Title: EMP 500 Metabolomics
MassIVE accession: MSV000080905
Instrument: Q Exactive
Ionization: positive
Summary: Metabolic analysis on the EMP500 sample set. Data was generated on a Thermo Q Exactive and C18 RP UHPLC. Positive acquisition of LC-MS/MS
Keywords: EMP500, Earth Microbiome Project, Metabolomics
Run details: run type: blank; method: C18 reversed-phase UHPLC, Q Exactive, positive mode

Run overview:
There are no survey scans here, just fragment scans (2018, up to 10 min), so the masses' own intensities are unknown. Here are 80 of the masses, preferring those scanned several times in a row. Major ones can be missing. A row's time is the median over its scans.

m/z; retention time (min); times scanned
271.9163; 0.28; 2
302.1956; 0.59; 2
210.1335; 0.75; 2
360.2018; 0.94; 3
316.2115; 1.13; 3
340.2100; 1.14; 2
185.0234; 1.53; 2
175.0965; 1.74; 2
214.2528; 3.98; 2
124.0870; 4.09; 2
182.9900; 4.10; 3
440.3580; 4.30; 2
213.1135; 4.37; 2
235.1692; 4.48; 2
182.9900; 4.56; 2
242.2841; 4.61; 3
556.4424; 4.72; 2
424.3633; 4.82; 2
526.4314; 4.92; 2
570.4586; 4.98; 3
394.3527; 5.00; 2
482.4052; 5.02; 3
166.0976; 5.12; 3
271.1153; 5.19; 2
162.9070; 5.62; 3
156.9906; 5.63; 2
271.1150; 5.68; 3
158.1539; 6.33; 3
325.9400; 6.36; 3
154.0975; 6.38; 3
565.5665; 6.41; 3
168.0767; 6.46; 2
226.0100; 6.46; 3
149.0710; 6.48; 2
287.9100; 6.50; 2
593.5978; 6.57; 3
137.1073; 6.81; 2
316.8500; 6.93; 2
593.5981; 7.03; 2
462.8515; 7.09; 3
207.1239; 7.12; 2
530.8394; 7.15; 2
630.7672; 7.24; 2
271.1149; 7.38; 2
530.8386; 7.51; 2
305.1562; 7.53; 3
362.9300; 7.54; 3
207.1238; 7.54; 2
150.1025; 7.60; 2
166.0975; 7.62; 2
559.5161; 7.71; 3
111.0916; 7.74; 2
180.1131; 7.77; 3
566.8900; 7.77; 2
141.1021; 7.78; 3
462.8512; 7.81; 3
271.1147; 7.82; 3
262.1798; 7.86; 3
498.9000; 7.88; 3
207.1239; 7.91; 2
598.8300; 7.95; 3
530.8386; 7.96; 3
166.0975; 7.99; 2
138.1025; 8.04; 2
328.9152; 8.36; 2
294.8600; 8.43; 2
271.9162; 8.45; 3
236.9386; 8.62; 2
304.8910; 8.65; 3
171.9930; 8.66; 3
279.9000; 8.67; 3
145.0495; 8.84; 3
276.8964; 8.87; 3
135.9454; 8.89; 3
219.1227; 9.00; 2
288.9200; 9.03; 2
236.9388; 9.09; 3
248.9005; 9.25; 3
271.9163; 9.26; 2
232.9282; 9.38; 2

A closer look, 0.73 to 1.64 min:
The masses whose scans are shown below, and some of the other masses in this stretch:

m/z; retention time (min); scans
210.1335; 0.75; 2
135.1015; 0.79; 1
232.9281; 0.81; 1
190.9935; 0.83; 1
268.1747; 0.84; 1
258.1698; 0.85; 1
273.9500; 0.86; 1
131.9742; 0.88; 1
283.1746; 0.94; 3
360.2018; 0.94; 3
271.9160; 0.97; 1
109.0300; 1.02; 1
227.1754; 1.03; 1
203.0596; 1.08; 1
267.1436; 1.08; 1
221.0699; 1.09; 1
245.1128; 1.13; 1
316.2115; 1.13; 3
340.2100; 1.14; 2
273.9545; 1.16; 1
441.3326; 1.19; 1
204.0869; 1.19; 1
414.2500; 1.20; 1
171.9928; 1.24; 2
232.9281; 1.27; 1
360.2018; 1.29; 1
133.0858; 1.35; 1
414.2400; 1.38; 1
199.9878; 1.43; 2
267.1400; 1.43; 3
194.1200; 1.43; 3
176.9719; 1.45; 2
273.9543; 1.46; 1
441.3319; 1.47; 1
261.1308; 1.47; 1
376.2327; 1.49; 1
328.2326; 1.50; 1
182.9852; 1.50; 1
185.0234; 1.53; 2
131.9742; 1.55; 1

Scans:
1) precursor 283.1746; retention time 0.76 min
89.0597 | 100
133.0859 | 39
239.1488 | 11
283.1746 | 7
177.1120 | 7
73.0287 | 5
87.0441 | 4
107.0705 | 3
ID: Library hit: Hexaethylene glycol; C12H26O7; [M+H]+; C(O)COCCOCCOCCOCCOCCO. Isomers are not excluded.
Peaks:
87.0441 = C4H7O2+
89.0597 = C4H9O2+ (*CCOCCO)
133.0859 = C6H13O3+ (*CCOCCOCCO)
177.1120 = C8H17O4+ (*CCOCCOCCOCCO)
239.1488 = C10H23O6+ loss of C2H4O
283.1746 = C12H27O7+ (precursor)

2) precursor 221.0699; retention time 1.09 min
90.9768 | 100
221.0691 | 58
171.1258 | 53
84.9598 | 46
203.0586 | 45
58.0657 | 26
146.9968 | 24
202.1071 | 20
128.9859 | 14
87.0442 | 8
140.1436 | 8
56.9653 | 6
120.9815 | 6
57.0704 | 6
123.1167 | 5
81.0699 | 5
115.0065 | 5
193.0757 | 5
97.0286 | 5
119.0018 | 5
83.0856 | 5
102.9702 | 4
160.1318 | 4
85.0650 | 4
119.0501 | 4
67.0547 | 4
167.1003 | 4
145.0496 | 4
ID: Probably not a sample metabolite as such: calcium adduct ion, CaC7H17O5+. A better scan would help confirm this. (p = 0.72)

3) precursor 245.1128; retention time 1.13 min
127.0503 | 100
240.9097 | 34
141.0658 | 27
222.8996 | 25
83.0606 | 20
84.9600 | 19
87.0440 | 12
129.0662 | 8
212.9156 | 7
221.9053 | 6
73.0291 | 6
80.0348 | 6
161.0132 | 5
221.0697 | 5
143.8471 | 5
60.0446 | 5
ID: Best ion formula, uncertain: C10H17N2O5+. A better scan would help confirm this. (p = 0.71).
Peaks:
60.0446 = C2H6NO+
73.0291 = C3H5O2+
80.0348 = CH6NO3+
83.0606 = C4H7N2+
87.0440 = C4H7O2+
127.0503 = C5H7N2O2+
129.0662 = C5H9N2O2+
141.0658 = C6H9N2O2+

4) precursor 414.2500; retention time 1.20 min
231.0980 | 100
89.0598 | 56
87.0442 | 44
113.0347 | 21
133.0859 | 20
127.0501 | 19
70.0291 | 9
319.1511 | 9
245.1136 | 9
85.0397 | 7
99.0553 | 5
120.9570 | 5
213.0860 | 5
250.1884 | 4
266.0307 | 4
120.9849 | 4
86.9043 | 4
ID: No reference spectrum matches. No formula scored well. Small ions: 127.0501 C5H7N2O2+, 99.0553 C4H7N2O+, 89.0598 C4H9O2+, 87.0442 C4H7O2+, 85.0397 C3H5N2O+, 70.0291 C3H4NO+.

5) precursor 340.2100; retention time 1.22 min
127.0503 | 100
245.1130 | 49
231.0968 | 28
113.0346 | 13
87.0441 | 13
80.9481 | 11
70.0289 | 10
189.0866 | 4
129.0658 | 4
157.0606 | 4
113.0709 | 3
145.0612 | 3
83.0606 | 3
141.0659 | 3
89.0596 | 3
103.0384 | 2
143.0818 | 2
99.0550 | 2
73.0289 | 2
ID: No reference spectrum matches. No formula scored well. Small ions: 127.0503 C5H7N2O2+, 113.0346 C4H5N2O2+, 87.0441 C4H7O2+, 70.0289 C3H4NO+.

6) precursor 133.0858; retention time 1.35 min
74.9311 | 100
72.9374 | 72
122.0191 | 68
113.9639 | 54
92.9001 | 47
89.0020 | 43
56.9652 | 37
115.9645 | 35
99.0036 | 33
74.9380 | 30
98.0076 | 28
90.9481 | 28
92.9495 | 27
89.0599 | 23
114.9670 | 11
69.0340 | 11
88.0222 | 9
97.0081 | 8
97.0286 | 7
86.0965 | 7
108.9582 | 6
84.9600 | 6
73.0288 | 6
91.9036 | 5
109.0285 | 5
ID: Best ion formula, uncertain: C6H13O3+. May be an in-source fragment. Some main peaks are unassigned, so the spectrum may be mixed.

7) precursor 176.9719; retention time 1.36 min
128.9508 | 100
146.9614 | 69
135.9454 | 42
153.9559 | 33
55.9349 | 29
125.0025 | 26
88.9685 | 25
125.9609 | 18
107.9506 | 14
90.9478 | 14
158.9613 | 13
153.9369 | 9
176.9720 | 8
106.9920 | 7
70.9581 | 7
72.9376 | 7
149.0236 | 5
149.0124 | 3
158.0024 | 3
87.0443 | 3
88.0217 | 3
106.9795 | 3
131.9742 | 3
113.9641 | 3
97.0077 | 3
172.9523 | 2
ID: Reads as inorganic or metal-containing ion. (p = 0.80)

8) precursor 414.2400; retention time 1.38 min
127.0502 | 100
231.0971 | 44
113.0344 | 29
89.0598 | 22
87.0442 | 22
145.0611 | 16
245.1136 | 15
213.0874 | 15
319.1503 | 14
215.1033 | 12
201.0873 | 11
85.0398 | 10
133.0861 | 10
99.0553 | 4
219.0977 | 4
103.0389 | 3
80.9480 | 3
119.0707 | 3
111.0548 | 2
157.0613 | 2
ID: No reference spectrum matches. No formula scored well. Small ions: 127.0502 C5H7N2O2+, 113.0344 C4H5N2O2+, 89.0598 C4H9O2+, 87.0442 C4H7O2+, 85.0398 C3H5N2O+.

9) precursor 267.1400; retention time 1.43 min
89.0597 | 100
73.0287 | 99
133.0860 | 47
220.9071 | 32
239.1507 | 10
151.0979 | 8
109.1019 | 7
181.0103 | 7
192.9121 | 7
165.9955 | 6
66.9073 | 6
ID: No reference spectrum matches. No formula scored well. Small ions: 109.1019 C8H13+, 89.0597 C4H9O2+, 73.0287 C3H5O2+.

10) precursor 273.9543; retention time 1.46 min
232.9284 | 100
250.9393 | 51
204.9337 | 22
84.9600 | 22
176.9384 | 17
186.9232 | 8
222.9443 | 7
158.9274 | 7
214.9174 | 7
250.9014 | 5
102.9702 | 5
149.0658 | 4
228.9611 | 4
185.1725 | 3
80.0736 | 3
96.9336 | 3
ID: Reads as inorganic or metal-containing ion. (p = 0.80)

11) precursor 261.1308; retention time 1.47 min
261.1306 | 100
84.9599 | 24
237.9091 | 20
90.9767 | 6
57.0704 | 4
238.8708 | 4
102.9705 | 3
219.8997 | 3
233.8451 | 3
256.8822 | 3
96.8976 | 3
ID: Reads as inorganic or metal-containing ion. (p = 0.80)

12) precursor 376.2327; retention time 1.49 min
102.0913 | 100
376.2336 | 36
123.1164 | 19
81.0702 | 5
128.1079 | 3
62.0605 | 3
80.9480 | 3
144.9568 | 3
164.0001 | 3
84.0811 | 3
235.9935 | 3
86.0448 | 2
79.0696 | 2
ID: Best ion formula, uncertain: C18H34NO7+. (p = 0.58).
Peaks:
81.0702 = C6H9+
102.0913 = C5H12NO+
123.1164 = C9H15+
376.2336 = C18H34NO7+ (precursor)

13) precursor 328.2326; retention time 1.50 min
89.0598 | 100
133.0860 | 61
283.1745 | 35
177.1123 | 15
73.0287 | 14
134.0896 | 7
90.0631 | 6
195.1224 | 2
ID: [M+NH4]+ of C14H30O7; best candidate, uncertain: CCOCCOCCOCCOCCOCCOCCO. (p = 0.61).
Peaks:
73.0287 = C3H5O2+
89.0598 = C4H9O2+
133.0860 = C6H13O3+
177.1123 = C8H17O4+
283.1745 = C12H27O7+ loss of C2H7N
Structure candidates for C14H30O7 [M+NH4]+, most likely first:
CCOCCOCCOCCOCCOCCOCCO (61%)
other (39%)

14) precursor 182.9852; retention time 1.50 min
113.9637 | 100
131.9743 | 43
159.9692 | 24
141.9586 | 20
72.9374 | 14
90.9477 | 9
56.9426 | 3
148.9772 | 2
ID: Reads as inorganic or metal-containing ion. (p = 0.80)

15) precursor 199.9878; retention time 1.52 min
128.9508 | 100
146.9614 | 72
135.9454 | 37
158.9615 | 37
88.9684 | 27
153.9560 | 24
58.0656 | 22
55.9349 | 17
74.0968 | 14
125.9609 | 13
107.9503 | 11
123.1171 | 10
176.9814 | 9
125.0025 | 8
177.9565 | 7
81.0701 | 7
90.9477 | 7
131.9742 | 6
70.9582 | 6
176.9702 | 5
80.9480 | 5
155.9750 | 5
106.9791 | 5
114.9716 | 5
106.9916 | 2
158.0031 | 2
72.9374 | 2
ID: Reads as inorganic or metal-containing ion. (p = 0.80)

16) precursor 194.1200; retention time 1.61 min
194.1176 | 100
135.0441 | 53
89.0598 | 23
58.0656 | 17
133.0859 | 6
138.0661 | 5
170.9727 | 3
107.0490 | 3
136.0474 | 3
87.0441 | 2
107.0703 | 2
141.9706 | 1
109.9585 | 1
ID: Ion C11H16NO2+, likely [M+H]+ of C11H15NO2; structure open. (p = 0.83).
Peaks:
58.0656 = C3H8N+
107.0490 = C7H7O+ loss of C4H9NO
135.0441 = C8H7O2+ loss of C3H9N
194.1176 = C11H16NO2+ (precursor)
Structure candidates for C11H15NO2 [M+H]+, most likely first:
Butyl 4-aminobenzoate, CCCCOC(=O)c1ccc(N)cc1 (20%)
pentyl pyridine-4-carboxylate, CCCCCOC(=O)c1ccncc1 (4%)
other (76%)

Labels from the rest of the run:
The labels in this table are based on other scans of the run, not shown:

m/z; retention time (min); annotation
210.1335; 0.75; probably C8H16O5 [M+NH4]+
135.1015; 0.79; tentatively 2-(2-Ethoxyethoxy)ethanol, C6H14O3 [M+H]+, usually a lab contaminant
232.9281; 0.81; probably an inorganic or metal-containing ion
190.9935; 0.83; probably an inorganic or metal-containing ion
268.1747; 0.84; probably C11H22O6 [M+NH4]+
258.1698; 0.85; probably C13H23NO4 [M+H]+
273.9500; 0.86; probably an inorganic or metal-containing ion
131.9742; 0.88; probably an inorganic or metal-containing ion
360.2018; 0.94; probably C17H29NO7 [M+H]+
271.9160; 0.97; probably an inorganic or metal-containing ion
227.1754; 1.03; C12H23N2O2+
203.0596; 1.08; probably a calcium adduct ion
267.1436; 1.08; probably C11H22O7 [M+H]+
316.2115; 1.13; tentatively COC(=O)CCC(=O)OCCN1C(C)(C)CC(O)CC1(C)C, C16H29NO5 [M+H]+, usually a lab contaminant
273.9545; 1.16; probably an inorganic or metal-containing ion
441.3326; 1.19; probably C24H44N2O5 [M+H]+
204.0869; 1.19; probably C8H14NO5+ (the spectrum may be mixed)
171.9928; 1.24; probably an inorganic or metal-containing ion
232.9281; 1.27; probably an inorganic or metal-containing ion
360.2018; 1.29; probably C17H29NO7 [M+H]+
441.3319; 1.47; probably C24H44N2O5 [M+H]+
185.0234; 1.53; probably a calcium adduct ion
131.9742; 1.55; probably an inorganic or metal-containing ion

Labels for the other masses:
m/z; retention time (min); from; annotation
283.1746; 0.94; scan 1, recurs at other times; putatively Hexaethylene glycol, C12H26O7 [M+H]+, usually a lab contaminant (perhaps background, or a peak's tail)
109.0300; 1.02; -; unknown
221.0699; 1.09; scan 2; probably a calcium adduct ion
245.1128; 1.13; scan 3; tentatively C10H17N2O5+
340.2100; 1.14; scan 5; unknown
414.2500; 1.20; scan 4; unknown
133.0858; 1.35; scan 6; tentatively C6H13O3+ (the spectrum may be mixed)
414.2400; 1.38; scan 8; unknown
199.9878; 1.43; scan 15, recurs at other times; probably an inorganic or metal-containing ion (perhaps background, or a peak's tail)
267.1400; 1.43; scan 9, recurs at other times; unknown (perhaps background, or a peak's tail)
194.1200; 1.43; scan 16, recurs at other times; probably C11H15NO2 [M+H]+ (perhaps background, or a peak's tail)
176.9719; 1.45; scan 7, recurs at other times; probably an inorganic or metal-containing ion (perhaps background, or a peak's tail)
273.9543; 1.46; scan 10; probably an inorganic or metal-containing ion
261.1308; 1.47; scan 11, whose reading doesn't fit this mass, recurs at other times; unknown (perhaps background, or a peak's tail)
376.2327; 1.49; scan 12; tentatively C18H34NO7+
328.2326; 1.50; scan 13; tentatively CCOCCOCCOCCOCCOCCOCCO, C14H30O7 [M+NH4]+, usually a lab contaminant
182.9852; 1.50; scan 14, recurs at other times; probably an inorganic or metal-containing ion (perhaps background, or a peak's tail)